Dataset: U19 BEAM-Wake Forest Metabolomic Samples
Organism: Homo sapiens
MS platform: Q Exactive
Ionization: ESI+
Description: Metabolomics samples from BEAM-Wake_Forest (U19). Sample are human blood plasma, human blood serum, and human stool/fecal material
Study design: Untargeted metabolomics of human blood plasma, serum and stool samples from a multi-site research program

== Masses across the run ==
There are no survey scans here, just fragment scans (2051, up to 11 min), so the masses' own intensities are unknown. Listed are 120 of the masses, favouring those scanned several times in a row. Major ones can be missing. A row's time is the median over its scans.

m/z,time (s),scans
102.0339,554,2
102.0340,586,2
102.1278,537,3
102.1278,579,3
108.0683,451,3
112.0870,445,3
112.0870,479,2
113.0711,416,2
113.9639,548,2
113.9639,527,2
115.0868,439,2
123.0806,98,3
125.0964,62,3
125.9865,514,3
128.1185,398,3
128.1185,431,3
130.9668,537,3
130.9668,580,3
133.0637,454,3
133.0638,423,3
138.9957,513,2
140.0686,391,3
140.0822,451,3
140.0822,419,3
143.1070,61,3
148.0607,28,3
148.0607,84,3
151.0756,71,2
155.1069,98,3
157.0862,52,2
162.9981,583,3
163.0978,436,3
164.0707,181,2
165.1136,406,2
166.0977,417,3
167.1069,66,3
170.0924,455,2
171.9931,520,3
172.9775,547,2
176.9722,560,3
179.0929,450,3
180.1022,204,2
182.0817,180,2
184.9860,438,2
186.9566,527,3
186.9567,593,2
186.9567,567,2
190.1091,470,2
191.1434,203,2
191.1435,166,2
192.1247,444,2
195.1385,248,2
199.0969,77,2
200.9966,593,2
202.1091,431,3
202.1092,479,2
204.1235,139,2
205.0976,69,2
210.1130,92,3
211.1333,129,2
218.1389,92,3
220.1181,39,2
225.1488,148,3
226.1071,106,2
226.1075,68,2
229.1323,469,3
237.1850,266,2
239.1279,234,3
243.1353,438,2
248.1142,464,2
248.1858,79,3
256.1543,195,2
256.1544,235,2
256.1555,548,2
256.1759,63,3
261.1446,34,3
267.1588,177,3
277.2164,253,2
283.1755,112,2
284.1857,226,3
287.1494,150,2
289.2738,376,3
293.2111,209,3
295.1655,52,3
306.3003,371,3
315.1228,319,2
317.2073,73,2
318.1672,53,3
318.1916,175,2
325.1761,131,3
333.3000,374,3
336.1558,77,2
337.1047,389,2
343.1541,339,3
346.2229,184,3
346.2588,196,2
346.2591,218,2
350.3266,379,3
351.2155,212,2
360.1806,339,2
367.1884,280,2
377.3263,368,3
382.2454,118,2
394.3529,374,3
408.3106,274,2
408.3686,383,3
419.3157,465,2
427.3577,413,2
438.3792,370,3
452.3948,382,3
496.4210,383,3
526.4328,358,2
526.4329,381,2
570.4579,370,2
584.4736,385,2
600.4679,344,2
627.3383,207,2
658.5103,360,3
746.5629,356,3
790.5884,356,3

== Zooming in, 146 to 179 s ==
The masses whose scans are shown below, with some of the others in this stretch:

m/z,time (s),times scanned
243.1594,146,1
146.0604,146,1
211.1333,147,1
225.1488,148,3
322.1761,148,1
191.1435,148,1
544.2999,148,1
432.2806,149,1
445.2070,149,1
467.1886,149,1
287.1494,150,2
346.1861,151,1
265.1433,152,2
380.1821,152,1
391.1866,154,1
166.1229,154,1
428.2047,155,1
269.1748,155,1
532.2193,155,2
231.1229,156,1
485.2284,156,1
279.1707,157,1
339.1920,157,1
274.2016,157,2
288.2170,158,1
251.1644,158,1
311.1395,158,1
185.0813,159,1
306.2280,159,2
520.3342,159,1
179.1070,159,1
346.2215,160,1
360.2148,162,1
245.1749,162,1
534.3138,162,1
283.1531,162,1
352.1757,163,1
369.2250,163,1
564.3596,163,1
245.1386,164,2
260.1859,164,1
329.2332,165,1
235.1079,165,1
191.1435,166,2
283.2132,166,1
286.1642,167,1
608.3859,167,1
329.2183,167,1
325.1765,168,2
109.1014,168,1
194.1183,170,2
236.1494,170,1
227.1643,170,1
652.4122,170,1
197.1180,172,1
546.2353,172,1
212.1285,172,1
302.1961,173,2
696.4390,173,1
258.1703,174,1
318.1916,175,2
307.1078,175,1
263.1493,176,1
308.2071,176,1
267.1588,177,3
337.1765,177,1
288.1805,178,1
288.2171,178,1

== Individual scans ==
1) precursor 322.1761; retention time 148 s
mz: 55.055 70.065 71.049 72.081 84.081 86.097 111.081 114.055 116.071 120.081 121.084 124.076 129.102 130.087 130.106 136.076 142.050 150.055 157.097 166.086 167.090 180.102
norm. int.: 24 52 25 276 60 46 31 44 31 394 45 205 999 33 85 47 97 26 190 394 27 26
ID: [M+H]+ of C16H23N3O4; a weak lead is Val-Gly-Phe, CC(C)C(N)C(=O)NCC(=O)NC(Cc1ccccc1)C(=O)O or something close to it. (p = 0.65). Class: Polypeptides.
Peaks:
- 166.086 C9H12NO2+
- 157.097 C7H13N2O2+
- 142.050 C6H8NO3+
- 136.076 C8H10NO+
- 129.102 C6H13N2O+
- 124.076 C7H10NO+
- 120.081 C8H10N+
- 114.055 C5H8NO2+
- 86.097 C5H12N+
- 84.081 C5H10N+
- 72.081 C4H10N+
- 70.065 C4H8N+

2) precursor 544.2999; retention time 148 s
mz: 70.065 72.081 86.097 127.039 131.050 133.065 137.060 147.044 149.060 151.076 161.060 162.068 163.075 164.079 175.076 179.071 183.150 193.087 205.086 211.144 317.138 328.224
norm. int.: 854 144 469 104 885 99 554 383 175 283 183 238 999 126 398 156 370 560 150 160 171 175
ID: Low-mass fragments fit 137.060 C8H9O2+, 127.039 C6H7O3+, 86.097 C5H12N+, 72.081 C4H10N+, 70.065 C4H8N+. Commonly read as 86.097 (leucine or isoleucine immonium), 70.065 (proline immonium), though other structures fit.

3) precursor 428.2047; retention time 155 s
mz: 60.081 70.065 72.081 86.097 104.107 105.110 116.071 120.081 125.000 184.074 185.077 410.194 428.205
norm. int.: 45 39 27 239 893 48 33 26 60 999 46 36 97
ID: Likely the lipid LPC 9:1;O2 (C17H34NO9P, [M+H]+). (p = 0.78).
Peaks:
- 428.205 C17H35NO9P+ (precursor)
- 184.074 C5H15NO4P+
- 125.000 C2H6O4P+
- 104.107 C5H14NO+
- 86.097 C5H12N+
- 60.081 C3H10N+

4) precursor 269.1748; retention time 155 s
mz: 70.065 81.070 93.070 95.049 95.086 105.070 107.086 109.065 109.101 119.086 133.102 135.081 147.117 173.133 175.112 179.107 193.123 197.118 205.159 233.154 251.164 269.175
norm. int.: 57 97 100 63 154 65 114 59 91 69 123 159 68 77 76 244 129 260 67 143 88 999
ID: Neutral losses: H2O to 251.164, 2 H2O to 233.154, CH2O2 + H2O to 205.159. Low-mass fragments fit 147.117 C11H15+, 135.081 C9H11O+, 133.102 C10H13+, 119.086 C9H11+, 109.101 C8H13+, 109.065 C7H9O+, 107.086 C8H11+, 105.070 C8H9+, 95.086 C7H11+, 95.049 C6H7O+, 93.070 C7H9+, 81.070 C6H9+, 70.065 C4H8N+. Commonly read as 70.065 (proline immonium), though other structures fit.

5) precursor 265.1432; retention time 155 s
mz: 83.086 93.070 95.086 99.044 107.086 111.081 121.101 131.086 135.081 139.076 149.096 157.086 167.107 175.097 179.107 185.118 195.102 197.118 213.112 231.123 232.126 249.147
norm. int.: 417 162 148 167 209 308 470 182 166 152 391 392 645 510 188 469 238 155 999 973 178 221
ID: Ion C15H21O4+, likely [M+H]+ of C15H20O4; structure open. This scan alone may not settle the call. (p = 0.71).
Peaks:
- 213.112 C11H17O4+ loss of C4H4
- 197.118 C11H17O3+ loss of C4H4O
- 195.102 C11H15O3+ loss of C4H6O
- 185.118 C10H17O3+ loss of C5H4O
- 179.107 C11H15O2+ loss of C4H6O2
- 175.097 C8H15O4+ loss of C7H6
- 167.107 C10H15O2+ loss of C5H6O2
- 157.086 C8H13O3+
- 149.096 C10H13O+
- 139.076 C8H11O2+
- 135.081 C9H11O+
- 131.086 C10H11+
- 121.101 C9H13+
- 111.081 C7H11O+
- 107.086 C8H11+
- 99.044 C5H7O2+
- 95.086 C7H11+
- 93.070 C7H9+
- 83.086 C6H11+

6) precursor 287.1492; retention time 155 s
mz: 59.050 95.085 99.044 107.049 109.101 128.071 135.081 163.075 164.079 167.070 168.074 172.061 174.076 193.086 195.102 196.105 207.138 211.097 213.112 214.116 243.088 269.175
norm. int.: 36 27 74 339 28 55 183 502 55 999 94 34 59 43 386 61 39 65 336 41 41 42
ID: Ion C14H23O6+, likely [M+H]+ of C14H22O6; structure open. (p = 0.85).
Peaks:
- 213.112 C11H17O4+ loss of C3H6O2
- 211.097 C11H15O4+ loss of C3H8O2
- 195.102 C11H15O3+ loss of C3H8O3
- 193.086 C11H13O3+
- 167.070 C9H11O3+
- 135.081 C9H11O+
- 107.049 C7H7O+
- 99.044 C5H7O2+
Ranked candidates for C14H22O6 [M+H]+:
- COc1cc(CCCO)cc(OC)c1OC(CO)CO, p=0.14
- none of these, p=0.86

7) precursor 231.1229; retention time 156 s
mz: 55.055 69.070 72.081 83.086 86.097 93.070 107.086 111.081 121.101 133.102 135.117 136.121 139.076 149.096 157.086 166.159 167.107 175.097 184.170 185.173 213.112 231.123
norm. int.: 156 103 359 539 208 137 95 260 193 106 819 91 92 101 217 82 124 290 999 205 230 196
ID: Neutral losses: H2O to 213.112, CH2O2 + H2O to 167.107, C6H10O5 to 69.070. Low-mass fragments fit 157.086 C8H13O3+, 139.076 C8H11O2+, 121.101 C9H13+, 111.081 C7H11O+, 107.086 C8H11+, 93.070 C7H9+, 86.097 C5H12N+, 83.086 C6H11+, 72.081 C4H10N+, 69.070 C5H9+, 55.055 C4H7+. Commonly read as 86.097 (leucine or isoleucine immonium), though other structures fit.

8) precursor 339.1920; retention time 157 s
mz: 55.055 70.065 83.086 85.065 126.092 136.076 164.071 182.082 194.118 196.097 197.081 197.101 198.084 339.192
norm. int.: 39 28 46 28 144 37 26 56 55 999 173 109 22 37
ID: Ion C17H27N2O5+, likely [M+H]+ of C17H26N2O5; structure open. This scan alone may not settle the call. (p = 0.74).
Peaks:
- 339.192 C17H27N2O5+ (precursor)
- 197.081 C10H13O4+
- 196.097 C10H14NO3+
- 194.118 C11H16NO2+
- 182.082 C9H12NO3+
- 126.092 C7H12NO+
- 83.086 C6H11+

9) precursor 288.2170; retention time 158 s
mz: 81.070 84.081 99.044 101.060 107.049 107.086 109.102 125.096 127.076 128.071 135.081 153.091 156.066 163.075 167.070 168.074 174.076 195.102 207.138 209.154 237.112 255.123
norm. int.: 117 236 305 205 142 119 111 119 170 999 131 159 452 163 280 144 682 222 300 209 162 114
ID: Best ion formula, uncertain: C15H30NO4+. This scan alone may not settle the call. (p = 0.75).
Peaks:
- 209.154 C13H21O2+
- 207.138 C13H19O2+
- 174.076 C7H12NO4+
- 156.066 C7H10NO3+
- 153.091 C9H13O2+
- 135.081 C9H11O+
- 127.076 C7H11O2+
- 125.096 C8H13O+
- 109.102 C8H13+
- 107.086 C8H11+
- 107.049 C7H7O+
- 101.060 C5H9O2+
- 99.044 C5H7O2+
- 81.070 C6H9+

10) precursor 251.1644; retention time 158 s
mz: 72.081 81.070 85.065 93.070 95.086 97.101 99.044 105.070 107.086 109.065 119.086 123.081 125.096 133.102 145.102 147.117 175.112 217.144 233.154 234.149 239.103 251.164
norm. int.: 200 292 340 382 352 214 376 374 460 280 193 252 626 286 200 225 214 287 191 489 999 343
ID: Ion C15H23O3+, likely [M+H]+ of C15H22O3; structure open. (p = 0.92).
Peaks:
- 251.164 C15H23O3+ (precursor)
- 233.154 C15H21O2+ loss of H2O
- 175.112 C12H15O+ loss of C3H8O2
- 147.117 C11H15+
- 145.102 C11H13+
- 133.102 C10H13+
- 125.096 C8H13O+
- 123.081 C8H11O+
- 119.086 C9H11+
- 109.065 C7H9O+
- 107.086 C8H11+
- 105.070 C8H9+
- 99.044 C5H7O2+
- 97.101 C7H13+
- 95.086 C7H11+
- 93.070 C7H9+
- 85.065 C5H9O+
- 81.070 C6H9+

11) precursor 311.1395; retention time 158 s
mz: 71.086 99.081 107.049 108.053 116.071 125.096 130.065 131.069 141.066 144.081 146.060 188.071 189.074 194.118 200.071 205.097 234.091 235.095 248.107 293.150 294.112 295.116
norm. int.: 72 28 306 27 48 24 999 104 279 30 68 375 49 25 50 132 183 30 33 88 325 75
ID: [M+H]+ of C18H18N2O3; a weak lead is O=C(O)C(Cc1c[nH]c2ccccc12)NCc1ccc(O)cc1 or something close to it. (p = 0.52).
Peaks:
- 294.112 C18H16NO3+ loss of NH3
- 234.091 C16H12NO+ loss of C2H7NO2
- 205.097 C11H13N2O2+
- 200.071 C12H10NO2+
- 188.071 C11H10NO2+
- 146.060 C9H8NO+
- 141.066 C6H9N2O2+
- 130.065 C9H8N+
- 116.071 C5H10NO2+
- 107.049 C7H7O+
- 71.086 C5H11+
Ranked candidates for C18H18N2O3 [M+H]+:
- O=C(O)C(Cc1c[nH]c2ccccc12)NCc1ccc(O)cc1, p=0.31
- none of these, p=0.69

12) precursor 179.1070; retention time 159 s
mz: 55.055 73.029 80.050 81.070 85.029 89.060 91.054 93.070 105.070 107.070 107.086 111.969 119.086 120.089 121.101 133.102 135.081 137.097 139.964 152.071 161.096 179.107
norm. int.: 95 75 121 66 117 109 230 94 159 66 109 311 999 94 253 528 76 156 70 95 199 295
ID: Ion C11H15O2+, likely [M+H]+ of C11H14O2; structure open. (p = 0.81).
Peaks:
- 179.107 C11H15O2+ (precursor)
- 161.096 C11H13O+ loss of H2O
- 137.097 C9H13O+ loss of C2H2O
- 135.081 C9H11O+ loss of C2H4O
- 133.102 C10H13+ loss of CH2O2
- 121.101 C9H13+ loss of C2H2O2
- 119.086 C9H11+ loss of C2H4O2
- 107.086 C8H11+ loss of C3H4O2
- 105.070 C8H9+ loss of C3H6O2
- 93.070 C7H9+ loss of C4H6O2
- 91.054 C7H7+ loss of C4H8O2
- 85.029 C4H5O2+ loss of C7H10
- 81.070 C6H9+ loss of C5H6O2
- 73.029 C3H5O2+
- 55.055 C4H7+

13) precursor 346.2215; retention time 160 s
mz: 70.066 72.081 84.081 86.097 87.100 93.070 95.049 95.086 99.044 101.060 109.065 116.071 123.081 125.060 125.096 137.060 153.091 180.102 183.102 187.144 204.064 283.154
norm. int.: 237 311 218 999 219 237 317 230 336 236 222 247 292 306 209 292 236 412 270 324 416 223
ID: Best ion formula, uncertain: C17H32NO6+. (p = 0.67).
Peaks:
- 283.154 C15H23O5+
- 183.102 C10H15O3+
- 180.102 C10H14NO2+
- 153.091 C9H13O2+
- 137.060 C8H9O2+
- 125.096 C8H13O+
- 125.060 C7H9O2+
- 123.081 C8H11O+
- 116.071 C5H10NO2+
- 109.065 C7H9O+
- 101.060 C5H9O2+
- 99.044 C5H7O2+
- 95.086 C7H11+
- 95.049 C6H7O+
- 93.070 C7H9+
- 86.097 C5H12N+
- 84.081 C5H10N+
- 72.081 C4H10N+
- 70.066 C4H8N+

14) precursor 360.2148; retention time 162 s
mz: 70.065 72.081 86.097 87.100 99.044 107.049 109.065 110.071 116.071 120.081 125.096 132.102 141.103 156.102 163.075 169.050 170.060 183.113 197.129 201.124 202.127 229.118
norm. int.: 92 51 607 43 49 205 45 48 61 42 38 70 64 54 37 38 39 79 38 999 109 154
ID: Ion C16H30N3O6+, likely [M+H]+ of C16H29N3O6; structure open. (p = 0.94).
Peaks:
- 229.118 C10H17N2O4+
- 201.124 C9H17N2O3+
- 183.113 C9H15N2O2+
- 156.102 C8H14NO2+
- 141.103 C7H13N2O+
- 132.102 C6H14NO2+
- 120.081 C8H10N+
- 116.071 C5H10NO2+
- 110.071 C5H8N3+
- 109.065 C7H9O+
- 107.049 C7H7O+
- 99.044 C5H7O2+
- 86.097 C5H12N+
- 72.081 C4H10N+
- 70.065 C4H8N+
Ranked candidates for C16H29N3O6 [M+H]+:
- Asp-Ile-Ile, CCC(C)C(NC(=O)C(NC(=O)C(N)CC(=O)O)C(C)CC)C(=O)O, p=0.11
- Asp-Leu-Ile, CCC(C)C(NC(=O)C(CC(C)C)NC(=O)C(N)CC(=O)O)C(=O)O, p=0.08
- Asp-Leu-Leu, CC(C)CC(NC(=O)C(CC(C)C)NC(=O)C(N)CC(=O)O)C(=O)O, p=0.07
- Asp-Ile-Leu, CCC(C)C(NC(=O)C(N)CC(=O)O)C(=O)NC(CC(C)C)C(=O)O, p=0.07
- none of these, p=0.67

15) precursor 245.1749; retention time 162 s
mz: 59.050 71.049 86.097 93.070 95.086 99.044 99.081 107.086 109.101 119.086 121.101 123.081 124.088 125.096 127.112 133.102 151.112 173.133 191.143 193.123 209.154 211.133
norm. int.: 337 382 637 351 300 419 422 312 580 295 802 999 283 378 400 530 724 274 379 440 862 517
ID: Neutral losses: 2 H2O to 209.154, 3 H2O to 191.143. Low-mass fragments fit 127.112 C8H15O+, 125.096 C8H13O+, 124.088 C6H10N3+, 109.101 C8H13+, 99.081 C6H11O+, 99.044 C5H7O2+, 95.086 C7H11+, 86.097 C5H12N+, 71.049 C4H7O+, 59.050 C3H7O+. Commonly read as 86.097 (leucine or isoleucine immonium), though other structures fit.

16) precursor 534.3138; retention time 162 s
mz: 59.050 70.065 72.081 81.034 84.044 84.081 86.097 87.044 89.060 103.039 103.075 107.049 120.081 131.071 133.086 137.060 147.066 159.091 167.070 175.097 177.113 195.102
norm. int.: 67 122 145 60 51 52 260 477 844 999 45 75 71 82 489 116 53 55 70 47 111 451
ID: Best ion formula, uncertain: C22H48NO13+. (p = 0.54).
Peaks:
- 195.102 C11H15O3+
- 177.113 C8H17O4+
- 175.097 C8H15O4+
- 167.070 C9H11O3+
- 147.066 C6H11O4+
- 137.060 C8H9O2+
- 133.086 C6H13O3+
- 131.071 C6H11O3+
- 107.049 C7H7O+
- 103.075 C5H11O2+
- 103.039 C4H7O3+
- 89.060 C4H9O2+
- 87.044 C4H7O2+
- 81.034 C5H5O+
- 59.050 C3H7O+

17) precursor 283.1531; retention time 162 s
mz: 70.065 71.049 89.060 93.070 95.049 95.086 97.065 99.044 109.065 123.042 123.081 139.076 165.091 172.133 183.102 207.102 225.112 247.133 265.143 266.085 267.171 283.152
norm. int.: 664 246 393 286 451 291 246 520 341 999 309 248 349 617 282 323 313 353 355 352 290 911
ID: Neutral losses: H2O to 265.143, 2 H2O to 247.133. Low-mass fragments fit 172.133 C9H18NO2+, 139.076 C8H11O2+, 123.081 C8H11O+, 109.065 C7H9O+, 99.044 C5H7O2+, 97.065 C6H9O+, 95.086 C7H11+, 95.049 C6H7O+, 93.070 C7H9+, 89.060 C4H9O2+, 71.049 C4H7O+, 70.065 C4H8N+. Commonly read as 89.060 (polyethylene glycol unit), 70.065 (proline immonium), though other structures fit.

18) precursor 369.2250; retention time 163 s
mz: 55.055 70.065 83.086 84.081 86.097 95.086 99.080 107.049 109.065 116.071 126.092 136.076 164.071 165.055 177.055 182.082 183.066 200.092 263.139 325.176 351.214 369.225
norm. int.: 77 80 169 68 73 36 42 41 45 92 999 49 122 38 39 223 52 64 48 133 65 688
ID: Low-mass fragments fit 126.092 C7H12NO+, 116.071 C5H10NO2+, 86.097 C5H12N+, 84.081 C5H10N+, 83.086 C6H11+, 70.065 C4H8N+, 55.055 C4H7+.

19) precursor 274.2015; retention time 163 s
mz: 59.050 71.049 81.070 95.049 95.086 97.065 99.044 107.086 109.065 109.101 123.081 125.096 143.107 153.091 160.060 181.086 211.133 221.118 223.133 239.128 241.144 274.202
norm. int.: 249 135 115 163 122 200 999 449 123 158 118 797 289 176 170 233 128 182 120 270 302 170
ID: Ion C14H28NO4+, likely [M+NH4]+ of C14H24O4; structure open. (p = 0.80).
Peaks:
- 274.202 C14H28NO4+ (precursor)
- 211.133 C12H19O3+
- 160.060 C6H10NO4+
- 143.107 C8H15O2+
- 125.096 C8H13O+
- 123.081 C8H11O+
- 109.101 C8H13+
- 109.065 C7H9O+
- 107.086 C8H11+
- 99.044 C5H7O2+
- 97.065 C6H9O+
- 95.086 C7H11+
- 95.049 C6H7O+
- 81.070 C6H9+
- 71.049 C4H7O+
- 59.050 C3H7O+

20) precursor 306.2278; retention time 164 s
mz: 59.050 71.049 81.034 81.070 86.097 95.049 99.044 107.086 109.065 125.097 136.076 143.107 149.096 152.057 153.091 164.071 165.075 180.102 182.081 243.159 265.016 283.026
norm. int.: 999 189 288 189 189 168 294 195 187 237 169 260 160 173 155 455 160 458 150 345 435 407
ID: Ion formula C15H32NO5+; adduct and structure open. This scan alone may not settle the call. (p = 0.92).
Peaks:
- 243.159 C13H23O4+
- 153.091 C9H13O2+
- 149.096 C10H13O+
- 143.107 C8H15O2+
- 125.097 C8H13O+
- 109.065 C7H9O+
- 107.086 C8H11+
- 99.044 C5H7O2+
- 95.049 C6H7O+
- 81.070 C6H9+
- 81.034 C5H5O+
- 71.049 C4H7O+
- 59.050 C3H7O+

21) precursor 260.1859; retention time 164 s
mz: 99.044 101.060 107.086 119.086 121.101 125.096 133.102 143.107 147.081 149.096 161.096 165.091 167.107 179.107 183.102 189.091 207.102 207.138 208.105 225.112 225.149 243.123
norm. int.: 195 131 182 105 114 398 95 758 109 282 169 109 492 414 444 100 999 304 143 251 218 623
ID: Ion C13H26NO4+, likely [M+NH4]+ of C13H22O4; structure open. (p = 0.91).
Peaks:
- 225.149 C13H21O3+ loss of H2O + NH3
- 207.138 C13H19O2+ loss of 2 H2O + NH3
- 183.102 C10H15O3+
- 179.107 C11H15O2+
- 167.107 C10H15O2+
- 165.091 C10H13O2+
- 161.096 C11H13O+
- 149.096 C10H13O+
- 147.081 C10H11O+
- 143.107 C8H15O2+
- 133.102 C10H13+
- 125.096 C8H13O+
- 121.101 C9H13+
- 119.086 C9H11+
- 107.086 C8H11+
- 101.060 C5H9O2+
- 99.044 C5H7O2+

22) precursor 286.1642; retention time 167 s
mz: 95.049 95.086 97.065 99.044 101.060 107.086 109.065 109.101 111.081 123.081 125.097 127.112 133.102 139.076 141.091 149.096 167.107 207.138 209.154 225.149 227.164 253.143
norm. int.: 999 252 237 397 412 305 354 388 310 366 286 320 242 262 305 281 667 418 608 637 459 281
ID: Best ion formula, uncertain: C14H24NO5+. This scan alone may not settle the call. (p = 0.64).
Peaks:
- 227.164 C13H23O3+ loss of CHNO2
- 225.149 C13H21O3+ loss of CH3NO2
- 209.154 C13H21O2+ loss of CH3NO3
- 207.138 C13H19O2+ loss of CH5NO3
- 167.107 C10H15O2+
- 149.096 C10H13O+
- 141.091 C8H13O2+
- 139.076 C8H11O2+
- 133.102 C10H13+
- 127.112 C8H15O+
- 125.097 C8H13O+
- 123.081 C8H11O+
- 111.081 C7H11O+
- 109.101 C8H13+
- 109.065 C7H9O+
- 107.086 C8H11+
- 101.060 C5H9O2+
- 99.044 C5H7O2+
- 97.065 C6H9O+
- 95.086 C7H11+
- 95.049 C6H7O+

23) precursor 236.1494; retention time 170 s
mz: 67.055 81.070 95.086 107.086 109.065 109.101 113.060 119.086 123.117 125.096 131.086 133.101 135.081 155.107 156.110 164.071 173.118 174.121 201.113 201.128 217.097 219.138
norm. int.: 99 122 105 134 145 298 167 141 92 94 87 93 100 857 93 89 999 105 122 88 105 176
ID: Ion C10H22NO5+, likely [M+NH4]+ of C10H18O5; structure open. (p = 0.96).
Peaks:
- 201.113 C10H17O4+ loss of H2O + NH3
- 173.118 C9H17O3+ loss of CH5NO2
- 155.107 C9H15O2+
- 135.081 C9H11O+
- 125.096 C8H13O+
- 123.117 C9H15+
- 119.086 C9H11+
- 113.060 C6H9O2+
- 109.101 C8H13+
- 109.065 C7H9O+
- 107.086 C8H11+
- 95.086 C7H11+
- 81.070 C6H9+
- 67.055 C5H7+
Ranked candidates for C10H18O5 [M+NH4]+:
- 2-Hydroxydecanedioic acid, O=C(O)CCCCCCCC(O)C(=O)O, p=0.32
- none of these, p=0.68

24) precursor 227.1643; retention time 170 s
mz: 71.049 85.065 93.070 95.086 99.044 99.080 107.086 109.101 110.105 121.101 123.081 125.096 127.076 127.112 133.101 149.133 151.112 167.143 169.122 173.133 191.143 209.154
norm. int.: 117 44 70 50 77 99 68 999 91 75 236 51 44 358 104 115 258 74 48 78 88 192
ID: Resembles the [M+H]+ spectrum of 6-[(2Z)-pent-2-en-1-yl]oxan-2-one (CCC=CCC1CCCC(=O)O1, m/z 169.1223); the precursor differs by +C3H6O. That gives C13H22O3 ([M+H]+). The formula is firmer than the structure.
Peaks:
- 209.154 C13H21O2+ loss of H2O
- 191.143 C13H19O+ loss of 2 H2O
- 169.122 C10H17O2+ loss of C3H6O
- 167.143 C11H19O+ loss of C2H4O2
- 151.112 C10H15O+ loss of C3H8O2
- 133.101 C10H13+
- 127.112 C8H15O+
- 127.076 C7H11O2+
- 125.096 C8H13O+
- 123.081 C8H11O+
- 109.101 C8H13+
- 107.086 C8H11+
- 99.044 C5H7O2+
- 95.086 C7H11+
- 93.070 C7H9+
- 85.065 C5H9O+
- 71.049 C4H7O+

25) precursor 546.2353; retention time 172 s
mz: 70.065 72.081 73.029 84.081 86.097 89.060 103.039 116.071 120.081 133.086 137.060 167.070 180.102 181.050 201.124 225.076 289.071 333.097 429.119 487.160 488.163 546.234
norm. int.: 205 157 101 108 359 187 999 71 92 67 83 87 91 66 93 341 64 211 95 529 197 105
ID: Low-mass fragments fit 137.060 C8H9O2+, 133.086 C6H13O3+, 120.081 C8H10N+, 116.071 C5H10NO2+, 103.039 C4H7O3+, 89.060 C4H9O2+, 86.097 C5H12N+, 84.081 C5H10N+, 73.029 C3H5O2+, 72.081 C4H10N+, 70.065 C4H8N+. Commonly read as 89.060 (polyethylene glycol unit), 86.097 (leucine or isoleucine immonium), 70.065 (proline immonium), though other structures fit. Formula candidates: C28H36NO10+ 0.19.

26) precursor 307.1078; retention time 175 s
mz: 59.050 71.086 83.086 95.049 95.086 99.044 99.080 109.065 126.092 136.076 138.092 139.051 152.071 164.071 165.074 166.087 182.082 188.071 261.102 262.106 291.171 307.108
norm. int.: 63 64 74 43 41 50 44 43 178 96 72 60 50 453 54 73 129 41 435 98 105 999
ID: Best ion formula, uncertain: C18H15N2O3+. (p = 0.63).
Peaks:
- 307.108 C18H15N2O3+ (precursor)
- 261.102 C17H13N2O+ loss of CH2O2
- 188.071 C11H10NO2+
- 164.071 C9H10NO2+
- 152.071 C8H10NO2+
- 139.051 C6H7N2O2+
- 136.076 C8H10NO+
- 109.065 C7H9O+
- 99.044 C5H7O2+
- 95.049 C6H7O+
- 59.050 C3H7O+

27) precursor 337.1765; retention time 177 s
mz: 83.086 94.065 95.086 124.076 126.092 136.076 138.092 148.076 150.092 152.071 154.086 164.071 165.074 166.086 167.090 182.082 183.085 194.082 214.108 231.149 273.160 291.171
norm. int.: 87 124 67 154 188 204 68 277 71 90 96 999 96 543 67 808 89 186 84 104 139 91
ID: Ion C17H25N2O5+, likely [M+H]+ of C17H24N2O5; structure open. (p = 0.80).
Peaks:
- 291.171 C16H23N2O3+ loss of CH2O2
- 273.160 C16H21N2O2+ loss of CH2O2 + H2O
- 231.149 C14H19N2O+
- 214.108 C10H16NO4+
- 194.082 C10H12NO3+
- 182.082 C9H12NO3+
- 166.086 C9H12NO2+
- 164.071 C9H10NO2+
- 154.086 C8H12NO2+
- 152.071 C8H10NO2+
- 150.092 C9H12NO+
- 148.076 C9H10NO+
- 138.092 C8H12NO+
- 136.076 C8H10NO+
- 126.092 C7H12NO+
- 124.076 C7H10NO+
- 95.086 C7H11+
- 94.065 C6H8N+
- 83.086 C6H11+

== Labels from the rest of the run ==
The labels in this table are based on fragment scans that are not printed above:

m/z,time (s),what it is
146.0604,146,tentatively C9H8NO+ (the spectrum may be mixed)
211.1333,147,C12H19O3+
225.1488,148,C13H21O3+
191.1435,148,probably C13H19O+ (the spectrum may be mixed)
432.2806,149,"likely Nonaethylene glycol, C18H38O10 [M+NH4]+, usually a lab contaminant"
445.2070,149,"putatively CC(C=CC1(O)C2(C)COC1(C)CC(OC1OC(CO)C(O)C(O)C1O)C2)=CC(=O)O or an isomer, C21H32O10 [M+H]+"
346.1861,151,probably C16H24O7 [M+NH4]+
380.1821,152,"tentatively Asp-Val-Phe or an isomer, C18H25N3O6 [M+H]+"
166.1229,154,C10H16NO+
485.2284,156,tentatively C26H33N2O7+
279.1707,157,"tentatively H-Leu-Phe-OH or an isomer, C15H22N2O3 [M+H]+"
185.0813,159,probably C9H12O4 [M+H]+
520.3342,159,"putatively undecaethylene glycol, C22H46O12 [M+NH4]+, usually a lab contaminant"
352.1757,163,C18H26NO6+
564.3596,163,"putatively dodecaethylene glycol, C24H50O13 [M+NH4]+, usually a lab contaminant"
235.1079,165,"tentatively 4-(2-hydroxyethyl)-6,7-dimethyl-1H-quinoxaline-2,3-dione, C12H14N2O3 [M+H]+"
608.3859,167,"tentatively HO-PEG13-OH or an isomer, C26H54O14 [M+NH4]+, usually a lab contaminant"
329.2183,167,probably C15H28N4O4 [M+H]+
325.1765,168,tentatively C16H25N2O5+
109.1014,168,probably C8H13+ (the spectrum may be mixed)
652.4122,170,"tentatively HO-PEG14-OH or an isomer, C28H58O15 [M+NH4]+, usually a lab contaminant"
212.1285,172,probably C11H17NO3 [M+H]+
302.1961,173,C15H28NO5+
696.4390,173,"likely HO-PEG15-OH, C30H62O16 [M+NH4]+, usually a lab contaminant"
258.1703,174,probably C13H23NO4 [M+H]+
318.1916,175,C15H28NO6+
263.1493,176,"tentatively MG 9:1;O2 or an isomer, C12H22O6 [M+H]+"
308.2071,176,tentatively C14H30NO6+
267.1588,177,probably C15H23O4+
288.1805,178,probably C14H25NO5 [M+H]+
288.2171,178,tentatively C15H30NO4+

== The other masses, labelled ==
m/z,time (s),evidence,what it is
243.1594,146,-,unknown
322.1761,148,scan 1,"tentatively Val-Gly-Phe or an isomer, C16H23N3O4 [M+H]+"
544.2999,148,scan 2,unknown
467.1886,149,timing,probably [M+Na]+ of the molecule that gives 445.2070 (C21H32O10)
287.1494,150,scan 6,probably C14H22O6 [M+H]+
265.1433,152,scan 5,probably C15H20O4 [M+H]+
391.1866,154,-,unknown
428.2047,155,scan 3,"likely LPC 9:1;O2, C17H34NO9P [M+H]+"
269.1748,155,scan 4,unknown
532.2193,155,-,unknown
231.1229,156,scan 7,unknown
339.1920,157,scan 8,probably C17H26N2O5 [M+H]+
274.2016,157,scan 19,probably C14H24O4 [M+NH4]+
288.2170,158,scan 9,tentatively C15H30NO4+
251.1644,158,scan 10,probably C15H22O3 [M+H]+
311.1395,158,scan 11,"tentatively O=C(O)C(Cc1c[nH]c2ccccc12)NCc1ccc(O)cc1 or an isomer, C18H18N2O3 [M+H]+"
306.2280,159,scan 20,probably C15H32NO5+
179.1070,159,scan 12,probably C11H14O2 [M+H]+
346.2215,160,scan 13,tentatively C17H32NO6+
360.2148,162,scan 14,probably C16H29N3O6 [M+H]+
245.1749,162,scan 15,unknown
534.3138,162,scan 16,tentatively C22H48NO13+
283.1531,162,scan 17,unknown
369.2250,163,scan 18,unknown
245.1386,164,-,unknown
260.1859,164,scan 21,probably C13H22O4 [M+NH4]+
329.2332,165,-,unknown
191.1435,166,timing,probably [M+H-2H2O]+ of the molecule that gives 227.1643 (C13H22O3)
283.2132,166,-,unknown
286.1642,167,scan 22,tentatively C14H24NO5+
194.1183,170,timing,probably [M+H-H2O]+ of the molecule that gives 212.1285 (C11H17NO3)
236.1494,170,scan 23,probably C10H18O5 [M+NH4]+
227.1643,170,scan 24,probably C13H22O3 [M+H]+
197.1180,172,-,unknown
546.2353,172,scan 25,unknown
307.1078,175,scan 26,tentatively C18H15N2O3+
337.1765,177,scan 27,probably C17H24N2O5 [M+H]+

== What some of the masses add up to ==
- At 149 s, 2 masses probably come from one molecule, putatively CC(C=CC1(O)C2(C)COC1(C)CC(OC1OC(CO)C(O)C(O)C1O)C2)=CC(=O)O or an isomer (C21H32O10): 445.2070 [M+H]+ and 467.1886 [M+Na]+.
- At 170 s, 2 masses probably come from one molecule, C13H22O3: 227.1643 [M+H]+ and 191.1435 [M+H-2H2O]+.
- At 172 s, 2 masses probably come from one molecule, C11H17NO3: 212.1285 [M+H]+ and 194.1183 [M+H-H2O]+.